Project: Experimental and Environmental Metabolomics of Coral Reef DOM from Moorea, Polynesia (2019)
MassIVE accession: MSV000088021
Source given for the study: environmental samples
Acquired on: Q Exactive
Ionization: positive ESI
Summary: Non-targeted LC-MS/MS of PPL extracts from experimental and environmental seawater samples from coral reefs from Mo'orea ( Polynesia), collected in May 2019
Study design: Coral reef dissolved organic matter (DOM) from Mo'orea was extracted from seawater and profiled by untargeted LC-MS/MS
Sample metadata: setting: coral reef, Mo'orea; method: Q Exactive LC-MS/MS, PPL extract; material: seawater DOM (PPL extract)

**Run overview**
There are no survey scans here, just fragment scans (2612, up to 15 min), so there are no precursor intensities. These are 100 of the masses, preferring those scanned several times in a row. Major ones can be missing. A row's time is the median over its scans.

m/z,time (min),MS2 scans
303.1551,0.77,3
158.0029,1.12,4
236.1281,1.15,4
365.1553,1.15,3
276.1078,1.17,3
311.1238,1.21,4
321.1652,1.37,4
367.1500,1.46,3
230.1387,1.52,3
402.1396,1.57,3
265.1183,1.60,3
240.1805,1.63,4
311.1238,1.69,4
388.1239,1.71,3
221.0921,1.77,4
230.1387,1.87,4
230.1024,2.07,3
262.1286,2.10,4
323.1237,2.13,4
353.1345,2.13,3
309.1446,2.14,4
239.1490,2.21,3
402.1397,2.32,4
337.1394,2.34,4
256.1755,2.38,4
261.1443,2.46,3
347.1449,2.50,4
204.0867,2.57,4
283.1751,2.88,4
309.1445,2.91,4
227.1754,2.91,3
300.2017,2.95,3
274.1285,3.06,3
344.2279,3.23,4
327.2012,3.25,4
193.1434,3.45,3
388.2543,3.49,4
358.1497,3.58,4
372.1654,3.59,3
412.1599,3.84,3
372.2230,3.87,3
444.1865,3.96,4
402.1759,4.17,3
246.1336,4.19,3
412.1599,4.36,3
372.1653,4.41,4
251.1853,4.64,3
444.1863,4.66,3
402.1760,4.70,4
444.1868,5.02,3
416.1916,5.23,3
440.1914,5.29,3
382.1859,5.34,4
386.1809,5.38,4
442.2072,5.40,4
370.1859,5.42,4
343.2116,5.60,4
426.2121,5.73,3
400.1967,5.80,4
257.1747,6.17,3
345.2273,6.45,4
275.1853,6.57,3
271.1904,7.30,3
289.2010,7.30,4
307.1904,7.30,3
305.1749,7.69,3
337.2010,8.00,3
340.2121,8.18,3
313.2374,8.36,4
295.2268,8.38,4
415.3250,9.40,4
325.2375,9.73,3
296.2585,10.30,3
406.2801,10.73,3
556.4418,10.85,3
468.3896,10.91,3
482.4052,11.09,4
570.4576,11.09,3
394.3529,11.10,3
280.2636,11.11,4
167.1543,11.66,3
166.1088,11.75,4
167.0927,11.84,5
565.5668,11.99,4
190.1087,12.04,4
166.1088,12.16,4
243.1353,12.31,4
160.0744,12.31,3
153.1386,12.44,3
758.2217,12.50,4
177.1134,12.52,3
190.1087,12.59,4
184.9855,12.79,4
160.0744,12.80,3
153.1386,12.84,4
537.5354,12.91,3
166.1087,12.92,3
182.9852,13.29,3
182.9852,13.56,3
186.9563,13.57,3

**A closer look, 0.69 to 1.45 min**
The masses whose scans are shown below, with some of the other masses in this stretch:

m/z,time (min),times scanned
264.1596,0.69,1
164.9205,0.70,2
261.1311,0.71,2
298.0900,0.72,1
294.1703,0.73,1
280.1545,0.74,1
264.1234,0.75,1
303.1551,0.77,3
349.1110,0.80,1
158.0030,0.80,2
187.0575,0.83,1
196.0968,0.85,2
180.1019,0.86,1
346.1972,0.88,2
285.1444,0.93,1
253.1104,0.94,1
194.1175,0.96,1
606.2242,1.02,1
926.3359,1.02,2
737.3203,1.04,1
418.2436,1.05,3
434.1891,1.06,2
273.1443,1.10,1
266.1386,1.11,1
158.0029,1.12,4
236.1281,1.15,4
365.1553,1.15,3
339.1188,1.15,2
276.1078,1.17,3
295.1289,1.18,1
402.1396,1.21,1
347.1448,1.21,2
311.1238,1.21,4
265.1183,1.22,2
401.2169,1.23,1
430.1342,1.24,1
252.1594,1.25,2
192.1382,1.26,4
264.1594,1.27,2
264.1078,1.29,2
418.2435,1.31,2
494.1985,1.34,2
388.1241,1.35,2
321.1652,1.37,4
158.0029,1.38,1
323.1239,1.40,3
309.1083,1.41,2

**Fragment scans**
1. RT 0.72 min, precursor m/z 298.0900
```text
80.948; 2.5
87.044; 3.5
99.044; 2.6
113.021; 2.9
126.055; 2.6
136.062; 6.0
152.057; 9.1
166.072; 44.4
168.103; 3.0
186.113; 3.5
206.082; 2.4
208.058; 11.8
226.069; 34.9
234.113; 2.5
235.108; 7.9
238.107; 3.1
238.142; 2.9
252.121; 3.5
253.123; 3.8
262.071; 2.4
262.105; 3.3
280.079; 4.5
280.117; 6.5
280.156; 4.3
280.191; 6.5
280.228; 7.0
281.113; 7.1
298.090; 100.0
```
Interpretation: Best ion formula, uncertain: C11H17NNaO7+. Another ion of the same compound would help confirm this.

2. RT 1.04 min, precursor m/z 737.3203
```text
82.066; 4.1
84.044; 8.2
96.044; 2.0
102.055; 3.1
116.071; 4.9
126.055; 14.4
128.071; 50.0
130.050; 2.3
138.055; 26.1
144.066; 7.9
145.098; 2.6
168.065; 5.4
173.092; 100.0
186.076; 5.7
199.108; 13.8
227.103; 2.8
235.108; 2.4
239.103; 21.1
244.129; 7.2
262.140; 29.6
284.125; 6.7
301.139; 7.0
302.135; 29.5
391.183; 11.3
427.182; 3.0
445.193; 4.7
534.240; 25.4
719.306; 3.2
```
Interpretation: [M+H]+ of C29H48N6O16; a weak lead is CC(=O)NC1C(O)OC(CO)C(O)C1OC(C)C(=O)NC(C)C(=O)NC(CCC(=O)NC(CCCC(N)C(=O)O)C(=O)NC(C)C(=O)O)C(=O)O or something close to it. Confidence 0.54.
Annotated peaks:
82.066 C5H8N+
84.044 C4H6NO+
116.071 C5H10NO2+
126.055 C6H8NO2+
128.071 C6H10NO2+
138.055 C7H8NO2+
144.066 C6H10NO3+
168.065 C8H10NO3+
173.092 C7H13N2O3+
186.076 C8H12NO4+
199.108 C9H15N2O3+
239.103 C11H15N2O4+
244.129 C10H18N3O4+
262.140 C10H20N3O5+
284.125 C12H18N3O5+
301.139 C13H21N2O6+
302.135 C12H20N3O6+
391.183 C15H27N4O8+
445.193 C18H29N4O9+
534.240 C21H36N5O11+

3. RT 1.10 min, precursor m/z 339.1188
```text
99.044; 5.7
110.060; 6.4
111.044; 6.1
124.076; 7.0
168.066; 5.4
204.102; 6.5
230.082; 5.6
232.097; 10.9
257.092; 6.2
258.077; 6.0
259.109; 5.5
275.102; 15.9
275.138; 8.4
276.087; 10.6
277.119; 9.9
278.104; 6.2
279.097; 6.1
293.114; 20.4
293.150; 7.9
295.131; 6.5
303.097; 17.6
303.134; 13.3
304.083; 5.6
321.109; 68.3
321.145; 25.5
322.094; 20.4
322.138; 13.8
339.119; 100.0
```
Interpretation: The ion is C15H19N2O7+. Confidence 0.95.
Annotated peaks:
99.044 C5H7O2+
110.060 C6H8NO+
111.044 C6H7O2+
124.076 C7H10NO+
168.066 C8H10NO3+ (C7H9NO4 lost)
204.102 C12H14NO2+ (C3H5NO5 lost)
230.082 C13H12NO3+ (C2H7NO4 lost)
232.097 C13H14NO3+ (C2H5NO4 lost)
257.092 C14H13N2O3+
258.077 C14H12NO4+
259.109 C14H15N2O3+ (CH4O4 lost)
275.102 C14H15N2O4+ (CH2O2 + H2O lost)
276.087 C14H14NO5+ (CH5NO2 lost)
277.119 C14H17N2O4+ (CH2O3 lost)
279.097 C13H15N2O5+ (C2H4O2 lost)
293.114 C14H17N2O5+ (CH2O2 lost)
303.097 C15H15N2O5+ (2 H2O lost)
321.109 C15H17N2O6+ (H2O lost)
339.119 precursor

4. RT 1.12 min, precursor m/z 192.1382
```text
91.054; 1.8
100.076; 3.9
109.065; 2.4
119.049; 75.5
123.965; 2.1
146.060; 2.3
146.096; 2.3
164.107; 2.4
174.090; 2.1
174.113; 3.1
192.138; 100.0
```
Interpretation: The ion is C12H18NO+. Confidence 1.00.
Annotated peaks:
100.076 C5H10NO+ (C7H8 lost)
119.049 C8H7O+ (C4H11N lost)
192.138 precursor

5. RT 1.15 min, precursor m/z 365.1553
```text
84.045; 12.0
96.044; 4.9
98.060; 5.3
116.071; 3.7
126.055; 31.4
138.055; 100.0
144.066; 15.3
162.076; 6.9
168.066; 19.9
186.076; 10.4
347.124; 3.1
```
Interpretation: C14H25N2O9+; most likely C14H24N2O9 as [M+H]+. No structure assigned. Confidence 0.84.
Structure candidates for C14H26N2O10 [M+H-H2O]+, most likely first:
CC(=O)NC1C(OC(C(O)CO)C(O)C(N)C=O)OC(CO)C(O)C1O: 7%
beta-glucosaminyl-(1->4)-N-acetyl-glucosamine, CC(=O)NC1C(O)OC(CO)C(OC2OC(CO)C(O)C(O)C2N)C1O: 5%
not listed: 88%
Annotated peaks:
84.045 C4H6NO+
96.044 C5H6NO+
98.060 C5H8NO+
126.055 C6H8NO2+
138.055 C7H8NO2+
144.066 C6H10NO3+
162.076 C6H12NO4+
168.066 C8H10NO3+ (C6H15NO6 lost)
186.076 C8H12NO4+ (C6H13NO5 lost)

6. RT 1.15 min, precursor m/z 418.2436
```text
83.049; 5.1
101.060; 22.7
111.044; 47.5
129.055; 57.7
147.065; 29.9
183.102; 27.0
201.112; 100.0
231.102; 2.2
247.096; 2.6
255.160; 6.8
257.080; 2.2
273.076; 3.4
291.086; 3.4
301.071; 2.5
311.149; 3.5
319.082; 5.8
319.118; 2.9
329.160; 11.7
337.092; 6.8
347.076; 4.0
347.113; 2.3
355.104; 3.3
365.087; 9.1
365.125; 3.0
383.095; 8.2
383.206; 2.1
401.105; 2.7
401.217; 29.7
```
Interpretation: The ion is C20H36NO8+. Confidence 1.00.
Annotated peaks:
83.049 C5H7O+
101.060 C5H9O2+
111.044 C6H7O2+
129.055 C6H9O3+
147.065 C6H11O4+
183.102 C10H15O3+
201.112 C10H17O4+
255.160 C14H23O4+ (C6H13NO4 lost)
329.160 C16H25O7+ (C4H11NO lost)
401.217 C20H33O8+ (NH3 lost)

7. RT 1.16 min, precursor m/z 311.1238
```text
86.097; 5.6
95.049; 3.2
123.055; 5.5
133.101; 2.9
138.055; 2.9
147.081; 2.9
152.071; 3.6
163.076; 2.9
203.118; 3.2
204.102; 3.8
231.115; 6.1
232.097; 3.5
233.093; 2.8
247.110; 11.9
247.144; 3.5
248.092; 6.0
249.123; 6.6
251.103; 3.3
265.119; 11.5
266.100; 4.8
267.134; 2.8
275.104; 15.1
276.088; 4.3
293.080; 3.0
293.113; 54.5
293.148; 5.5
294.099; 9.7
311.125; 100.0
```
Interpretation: C14H19N2O6+; most likely C14H18N2O6 as [M+H]+. No structure assigned. Confidence 0.86.
Annotated peaks:
86.097 C5H12N+
95.049 C6H7O+
123.055 C6H7N2O+ (C8H12O5 lost)
133.101 C10H13+ (C4H6N2O6 lost)
138.055 C7H8NO2+ (C7H11NO4 lost)
147.081 C10H11O+ (C4H8N2O5 lost)
152.071 C8H10NO2+ (C6H9NO4 lost)
163.076 C10H11O2+ (C4H8N2O4 lost)
203.118 C12H15N2O+ (C2H4O5 lost)
204.102 C12H14NO2+ (C2H5NO4 lost)
232.097 C13H14NO3+ (CH5NO3 lost)
233.093 C12H13N2O3+ (C2H6O3 lost)
248.092 C13H14NO4+ (CH5NO2 lost)
249.123 C13H17N2O3+ (CH2O3 lost)
251.103 C12H15N2O4+ (C2H4O2 lost)
265.119 C13H17N2O4+ (CH2O2 lost)
267.134 C13H19N2O4+ (CO2 lost)
275.104 C14H15N2O4+ (2 H2O lost)
293.113 C14H17N2O5+ (H2O lost)
311.125 precursor

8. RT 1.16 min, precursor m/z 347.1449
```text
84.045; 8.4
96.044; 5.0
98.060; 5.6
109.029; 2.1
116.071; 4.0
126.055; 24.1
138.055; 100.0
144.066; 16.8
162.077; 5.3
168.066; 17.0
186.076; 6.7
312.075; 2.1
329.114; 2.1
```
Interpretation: Appears at about the same time as scan 5, and the two masses fit one molecule, C14H24N2O9, as [M+H]+ there and [M+H-H2O]+ here. Tentatively (NAM)-A, CC(=O)NC1C(O)OC(CO)C(O)C1OC(C)C(=O)NC(C)C(=O)O (C14H24N2O9, [M+H-H2O]+). Confidence 0.51.
Structure candidates for C14H24N2O9 [M+H-H2O]+, most likely first:
(NAM)-A, CC(=O)NC1C(O)OC(CO)C(O)C1OC(C)C(=O)NC(C)C(=O)O: 51%
not listed: 49%
Annotated peaks:
84.045 C4H6NO+
96.044 C5H6NO+
98.060 C5H8NO+
126.055 C6H8NO2+
138.055 C7H8NO2+
144.066 C6H10NO3+
162.077 C6H12NO4+ (C8H11NO4 lost)
168.066 C8H10NO3+ (C6H13NO5 lost)
186.076 C8H12NO4+ (C6H11NO4 lost)

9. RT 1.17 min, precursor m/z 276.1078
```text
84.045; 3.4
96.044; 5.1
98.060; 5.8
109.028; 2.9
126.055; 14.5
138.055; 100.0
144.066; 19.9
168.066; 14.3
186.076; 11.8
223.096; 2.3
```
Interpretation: The ion is C11H18NO7+. Confidence 1.00.
Annotated peaks:
96.044 C5H6NO+ (C6H12O6 lost)
98.060 C5H8NO+ (C6H10O6 lost)
126.055 C6H8NO2+ (C5H10O5 lost)
138.055 C7H8NO2+ (C4H10O5 lost)
144.066 C6H10NO3+ (C5H8O4 lost)
168.066 C8H10NO3+ (C3H8O4 lost)
186.076 C8H12NO4+ (C3H6O3 lost)

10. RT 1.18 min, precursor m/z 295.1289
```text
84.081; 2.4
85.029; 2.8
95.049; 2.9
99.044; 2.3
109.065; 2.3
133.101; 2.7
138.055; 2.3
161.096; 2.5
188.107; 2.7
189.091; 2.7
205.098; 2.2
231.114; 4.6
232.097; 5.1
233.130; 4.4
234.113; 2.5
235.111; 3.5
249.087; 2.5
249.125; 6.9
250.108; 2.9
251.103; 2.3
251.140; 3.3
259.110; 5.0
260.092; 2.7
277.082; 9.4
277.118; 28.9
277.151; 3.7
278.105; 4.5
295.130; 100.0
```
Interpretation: The ion is C14H19N2O5+. Confidence 1.00.
Annotated peaks:
84.081 C5H10N+
85.029 C4H5O2+
95.049 C6H7O+
99.044 C5H7O2+ (C9H12N2O3 lost)
109.065 C7H9O+ (C7H10N2O4 lost)
133.101 C10H13+ (C4H6N2O5 lost)
138.055 C7H8NO2+ (C7H11NO3 lost)
161.096 C11H13O+ (C3H6N2O4 lost)
188.107 C12H14NO+ (C2H5NO4 lost)
189.091 C12H13O2+ (C2H6N2O3 lost)
205.098 C11H13N2O2+ (C3H6O3 lost)
231.114 C13H15N2O2+ (CH2O2 + H2O lost)
232.097 C13H14NO3+ (CH5NO2 lost)
233.130 C13H17N2O2+ (CH2O3 lost)
234.113 C13H16NO3+ (CH3NO2 lost)
249.087 C12H13N2O4+ (C2H6O lost)
250.108 C13H16NO4+ (CH3NO lost)
251.103 C12H15N2O4+ (C2H4O lost)
260.092 C14H14NO4+ (H2O + NH3 lost)
277.118 C14H17N2O4+ (H2O lost)
295.130 precursor

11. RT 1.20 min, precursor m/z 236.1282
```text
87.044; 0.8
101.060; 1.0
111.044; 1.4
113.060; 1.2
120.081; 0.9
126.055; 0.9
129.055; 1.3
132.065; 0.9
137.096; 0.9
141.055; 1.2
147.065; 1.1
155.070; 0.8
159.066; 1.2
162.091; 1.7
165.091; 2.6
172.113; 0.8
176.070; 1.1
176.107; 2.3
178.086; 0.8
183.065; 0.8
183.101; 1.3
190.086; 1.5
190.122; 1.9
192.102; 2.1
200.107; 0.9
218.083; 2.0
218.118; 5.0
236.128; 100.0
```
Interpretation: The ion is C13H18NO3+. Confidence 0.99.
Annotated peaks:
87.044 C4H7O2+ (C9H11NO lost)
101.060 C5H9O2+ (C8H9NO lost)
111.044 C6H7O2+ (C7H11NO lost)
113.060 C6H9O2+ (C7H9NO lost)
120.081 C8H10N+ (C5H8O3 lost)
126.055 C6H8NO2+ (C7H10O lost)
129.055 C6H9O3+ (C7H9N lost)
132.065 C5H10NO3+ (C8H8 lost)
137.096 C9H13O+ (C4H5NO2 lost)
141.055 C7H9O3+ (C6H9N lost)
155.070 C8H11O3+ (C5H7N lost)
162.091 C10H12NO+ (C3H6O2 lost)
165.091 C10H13O2+ (C3H5NO lost)
172.113 C12H14N+ (CH2O2 + H2O lost)
176.070 C10H10NO2+ (C3H8O lost)
176.107 C11H14NO+ (C2H4O2 lost)
178.086 C10H12NO2+ (C3H6O lost)
183.101 C10H15O3+ (C3H3N lost)
190.086 C11H12NO2+ (C2H6O lost)
192.102 C11H14NO2+ (C2H4O lost)
200.107 C13H14NO+ (2 H2O lost)
218.118 C13H16NO2+ (H2O lost)
236.128 precursor

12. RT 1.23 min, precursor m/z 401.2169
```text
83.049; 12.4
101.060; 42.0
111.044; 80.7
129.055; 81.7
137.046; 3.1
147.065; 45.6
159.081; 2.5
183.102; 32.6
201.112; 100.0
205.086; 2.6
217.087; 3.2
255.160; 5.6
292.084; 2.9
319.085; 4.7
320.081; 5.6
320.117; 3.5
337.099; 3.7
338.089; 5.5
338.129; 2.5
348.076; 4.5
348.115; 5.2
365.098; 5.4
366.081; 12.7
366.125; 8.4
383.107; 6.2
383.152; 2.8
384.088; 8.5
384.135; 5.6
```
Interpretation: The ion is C20H33O8+. Confidence 1.00.
Annotated peaks:
83.049 C5H7O+
101.060 C5H9O2+
111.044 C6H7O2+
129.055 C6H9O3+
147.065 C6H11O4+
183.102 C10H15O3+
201.112 C10H17O4+
255.160 C14H23O4+ (C6H10O4 lost)

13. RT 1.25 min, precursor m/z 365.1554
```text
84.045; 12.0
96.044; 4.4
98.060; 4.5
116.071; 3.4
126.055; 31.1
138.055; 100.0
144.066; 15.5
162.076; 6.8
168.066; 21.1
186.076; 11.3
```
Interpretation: Appears at about the same time as scan 8, and the two masses fit one molecule, C14H24N2O9, as [M+H-H2O]+ there and [M+H]+ here. That would make the ion C14H25N2O9+.
Structure candidates for C14H26N2O10 [M+H-H2O]+, most likely first:
CC(=O)NC1C(OC(C(O)CO)C(O)C(N)C=O)OC(CO)C(O)C1O: 7%
beta-glucosaminyl-(1->4)-N-acetyl-glucosamine, CC(=O)NC1C(O)OC(CO)C(OC2OC(CO)C(O)C(O)C2N)C1O: 5%
not listed: 88%
Annotated peaks:
84.045 C4H6NO+
96.044 C5H6NO+
98.060 C5H8NO+
126.055 C6H8NO2+
138.055 C7H8NO2+
144.066 C6H10NO3+
162.076 C6H12NO4+
168.066 C8H10NO3+ (C6H15NO6 lost)
186.076 C8H12NO4+ (C6H13NO5 lost)

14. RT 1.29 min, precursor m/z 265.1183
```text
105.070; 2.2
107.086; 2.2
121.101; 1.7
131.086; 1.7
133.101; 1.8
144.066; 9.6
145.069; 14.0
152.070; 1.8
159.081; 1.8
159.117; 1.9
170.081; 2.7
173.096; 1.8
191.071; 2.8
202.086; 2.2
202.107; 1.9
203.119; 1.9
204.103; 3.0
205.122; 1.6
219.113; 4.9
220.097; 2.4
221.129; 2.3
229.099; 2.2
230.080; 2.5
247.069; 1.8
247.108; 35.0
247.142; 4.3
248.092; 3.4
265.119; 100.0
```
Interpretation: The ion is C13H17N2O4+. Confidence 0.99.
Annotated peaks:
105.070 C8H9+ (C5H8N2O4 lost)
107.086 C8H11+ (C5H6N2O4 lost)
121.101 C9H13+ (C4H4N2O4 lost)
131.086 C10H11+ (C3H6N2O4 lost)
133.101 C10H13+ (C3H4N2O4 lost)
144.066 C6H10NO3+ (C7H7NO lost)
152.070 C8H10NO2+ (C5H7NO2 lost)
159.081 C11H11O+ (C2H6N2O3 lost)
159.117 C12H15+ (CH2N2O4 lost)
170.081 C8H12NO3+ (C5H5NO lost)
173.096 C12H13O+ (CH4N2O3 lost)
191.071 C11H11O3+ (C2H6N2O lost)
202.086 C12H12NO2+ (CH5NO2 lost)
203.119 C12H15N2O+ (CH2O3 lost)
204.103 C12H14NO2+ (CH3NO2 lost)
219.113 C12H15N2O2+ (CH2O2 lost)
220.097 C12H14NO3+ (CH3NO lost)
221.129 C12H17N2O2+ (CO2 lost)
247.108 C13H15N2O3+ (H2O lost)
248.092 C13H14NO4+ (NH3 lost)
265.119 precursor

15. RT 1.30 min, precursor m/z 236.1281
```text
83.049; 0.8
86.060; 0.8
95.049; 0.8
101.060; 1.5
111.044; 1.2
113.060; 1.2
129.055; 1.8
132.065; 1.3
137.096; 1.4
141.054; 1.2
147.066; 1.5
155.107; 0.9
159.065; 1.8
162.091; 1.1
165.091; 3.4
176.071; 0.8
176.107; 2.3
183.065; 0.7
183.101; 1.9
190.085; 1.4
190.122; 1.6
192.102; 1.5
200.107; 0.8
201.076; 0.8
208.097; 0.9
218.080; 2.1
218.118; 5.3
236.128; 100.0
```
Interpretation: The ion is C13H18NO3+. Confidence 0.99.
Annotated peaks:
83.049 C5H7O+ (C8H11NO2 lost)
86.060 C4H8NO+ (C9H10O2 lost)
95.049 C6H7O+ (C7H11NO2 lost)
101.060 C5H9O2+ (C8H9NO lost)
111.044 C6H7O2+ (C7H11NO lost)
113.060 C6H9O2+ (C7H9NO lost)
129.055 C6H9O3+ (C7H9N lost)
132.065 C5H10NO3+ (C8H8 lost)
137.096 C9H13O+ (C4H5NO2 lost)
141.054 C7H9O3+ (C6H9N lost)
155.107 C9H15O2+ (C4H3NO lost)
162.091 C10H12NO+ (C3H6O2 lost)
165.091 C10H13O2+ (C3H5NO lost)
176.071 C10H10NO2+ (C3H8O lost)
176.107 C11H14NO+ (C2H4O2 lost)
183.101 C10H15O3+ (C3H3N lost)
190.122 C12H16NO+ (CH2O2 lost)
192.102 C11H14NO2+ (C2H4O lost)
200.107 C13H14NO+ (2 H2O lost)
208.097 C11H14NO3+ (C2H4 lost)
218.118 C13H16NO2+ (H2O lost)
236.128 precursor

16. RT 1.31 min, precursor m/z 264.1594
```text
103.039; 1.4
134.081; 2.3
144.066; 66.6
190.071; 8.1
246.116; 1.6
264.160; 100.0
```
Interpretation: The ion is C15H22NO3+. Confidence 0.94.
Annotated peaks:
144.066 C6H10NO3+ (C9H12 lost)
264.160 precursor

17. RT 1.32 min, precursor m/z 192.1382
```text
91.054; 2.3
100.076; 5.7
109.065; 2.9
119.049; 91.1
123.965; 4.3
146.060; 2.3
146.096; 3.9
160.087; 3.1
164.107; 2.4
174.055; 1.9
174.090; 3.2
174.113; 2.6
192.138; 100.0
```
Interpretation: The ion is C12H18NO+. Confidence 1.00.
Annotated peaks:
100.076 C5H10NO+ (C7H8 lost)
119.049 C8H7O+ (C4H11N lost)
146.096 C10H12N+ (C2H6O lost)
192.138 precursor

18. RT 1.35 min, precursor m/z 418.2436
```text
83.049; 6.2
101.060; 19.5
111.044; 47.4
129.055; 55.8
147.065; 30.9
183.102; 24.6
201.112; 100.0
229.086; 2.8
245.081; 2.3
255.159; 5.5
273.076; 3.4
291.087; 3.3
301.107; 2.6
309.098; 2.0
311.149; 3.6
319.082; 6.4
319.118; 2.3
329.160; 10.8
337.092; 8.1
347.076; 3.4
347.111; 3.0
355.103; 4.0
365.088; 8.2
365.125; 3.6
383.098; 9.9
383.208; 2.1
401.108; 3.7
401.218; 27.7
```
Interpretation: The ion is C20H36NO8+. Confidence 1.00.
Annotated peaks:
83.049 C5H7O+
101.060 C5H9O2+
111.044 C6H7O2+
129.055 C6H9O3+
147.065 C6H11O4+
183.102 C10H15O3+
201.112 C10H17O4+
255.159 C14H23O4+ (C6H13NO4 lost)
329.160 C16H25O7+ (C4H11NO lost)
401.218 C20H33O8+ (NH3 lost)

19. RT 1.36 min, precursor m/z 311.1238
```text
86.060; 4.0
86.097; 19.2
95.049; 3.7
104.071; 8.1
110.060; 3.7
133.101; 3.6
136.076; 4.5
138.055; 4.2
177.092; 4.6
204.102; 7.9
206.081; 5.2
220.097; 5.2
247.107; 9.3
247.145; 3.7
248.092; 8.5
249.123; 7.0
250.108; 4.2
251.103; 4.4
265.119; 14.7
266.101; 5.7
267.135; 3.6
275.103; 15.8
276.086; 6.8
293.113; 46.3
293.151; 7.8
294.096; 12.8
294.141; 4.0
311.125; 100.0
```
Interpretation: C14H19N2O6+; most likely C14H18N2O6 as [M+H]+. No structure assigned. Confidence 0.86.
Annotated peaks:
86.060 C4H8NO+
86.097 C5H12N+
95.049 C6H7O+
104.071 C4H10NO2+
110.060 C6H8NO+
133.101 C10H13+ (C4H6N2O6 lost)
136.076 C8H10NO+ (C6H9NO5 lost)
138.055 C7H8NO2+ (C7H11NO4 lost)
177.092 C11H13O2+ (C3H6N2O4 lost)
204.102 C12H14NO2+ (C2H5NO4 lost)
206.081 C11H12NO3+ (C3H7NO3 lost)
220.097 C12H14NO3+ (C2H5NO3 lost)
247.107 C13H15N2O3+ (CH2O2 + H2O lost)
248.092 C13H14NO4+ (CH5NO2 lost)
249.123 C13H17N2O3+ (CH2O3 lost)
250.108 C13H16NO4+ (CH3NO2 lost)
251.103 C12H15N2O4+ (C2H4O2 lost)
265.119 C13H17N2O4+ (CH2O2 lost)
267.135 C13H19N2O4+ (CO2 lost)
275.103 C14H15N2O4+ (2 H2O lost)
276.086 C14H14NO5+ (H2O + NH3 lost)
293.113 C14H17N2O5+ (H2O lost)
311.125 precursor

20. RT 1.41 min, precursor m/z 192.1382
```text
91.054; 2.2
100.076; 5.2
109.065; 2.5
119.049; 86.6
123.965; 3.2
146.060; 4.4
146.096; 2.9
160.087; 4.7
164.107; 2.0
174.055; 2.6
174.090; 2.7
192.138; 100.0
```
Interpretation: The ion is C12H18NO+. Confidence 1.00. Class: Benzene and substituted derivatives.
Annotated peaks:
100.076 C5H10NO+ (C7H8 lost)
119.049 C8H7O+ (C4H11N lost)
192.138 precursor

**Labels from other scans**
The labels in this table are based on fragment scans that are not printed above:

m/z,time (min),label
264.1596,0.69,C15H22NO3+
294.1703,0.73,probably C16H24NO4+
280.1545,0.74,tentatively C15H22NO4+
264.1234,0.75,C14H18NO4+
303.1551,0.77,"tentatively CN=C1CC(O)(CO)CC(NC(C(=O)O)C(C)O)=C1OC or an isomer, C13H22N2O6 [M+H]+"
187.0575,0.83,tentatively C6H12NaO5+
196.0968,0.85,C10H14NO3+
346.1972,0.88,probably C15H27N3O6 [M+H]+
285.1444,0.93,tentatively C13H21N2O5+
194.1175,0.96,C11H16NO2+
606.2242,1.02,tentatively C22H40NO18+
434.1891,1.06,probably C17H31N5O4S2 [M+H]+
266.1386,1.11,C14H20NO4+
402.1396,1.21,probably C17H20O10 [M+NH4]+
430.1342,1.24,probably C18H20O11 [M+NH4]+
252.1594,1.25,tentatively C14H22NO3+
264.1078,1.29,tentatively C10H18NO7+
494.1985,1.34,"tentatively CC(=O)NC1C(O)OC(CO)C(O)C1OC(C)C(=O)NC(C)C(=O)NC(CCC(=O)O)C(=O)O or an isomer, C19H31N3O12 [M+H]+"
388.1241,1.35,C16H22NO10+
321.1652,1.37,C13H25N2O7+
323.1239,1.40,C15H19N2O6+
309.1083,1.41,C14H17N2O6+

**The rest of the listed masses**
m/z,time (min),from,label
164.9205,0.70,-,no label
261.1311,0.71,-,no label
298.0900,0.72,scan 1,tentatively C11H17NNaO7+
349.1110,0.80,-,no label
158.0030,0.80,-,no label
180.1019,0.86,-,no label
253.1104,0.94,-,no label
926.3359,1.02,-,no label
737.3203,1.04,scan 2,"tentatively CC(=O)NC1C(O)OC(CO)C(O)C1OC(C)C(=O)NC(C)C(=O)NC(CCC(=O)NC(CCCC(N)C(=O)O)C(=O)NC(C)C(=O)O)C(=O)O or an isomer, C29H48N6O16 [M+H]+"
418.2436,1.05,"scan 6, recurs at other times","C20H36NO8+ (perhaps background, or a peak's tail)"
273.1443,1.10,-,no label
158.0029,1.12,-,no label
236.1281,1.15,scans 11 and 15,C13H18NO3+
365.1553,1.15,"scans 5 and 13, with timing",probably [M+H]+ of the molecule that gives 347.1448 (tentatively (NAM)-A)
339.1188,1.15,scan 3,C15H19N2O7+
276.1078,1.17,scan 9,C11H18NO7+
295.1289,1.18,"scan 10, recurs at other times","C14H19N2O5+ (perhaps background, or a peak's tail)"
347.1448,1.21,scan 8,"tentatively (NAM)-A, C14H24N2O9 [M+H-H2O]+"
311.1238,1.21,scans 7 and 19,probably C14H18N2O6 [M+H]+
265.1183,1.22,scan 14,C13H17N2O4+
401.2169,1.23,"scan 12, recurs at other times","C20H33O8+ (perhaps background, or a peak's tail)"
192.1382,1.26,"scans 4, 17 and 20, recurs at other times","C12H18NO+ (perhaps background, or a peak's tail)"
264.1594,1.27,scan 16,C15H22NO3+
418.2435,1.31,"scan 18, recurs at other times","C20H36NO8+ (perhaps background, or a peak's tail)"
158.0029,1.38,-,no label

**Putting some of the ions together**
- At 1.21 min, 2 masses probably come from one molecule, tentatively (NAM)-A (C14H24N2O9): 347.1448 [M+H-H2O]+ and 365.1553 [M+H]+.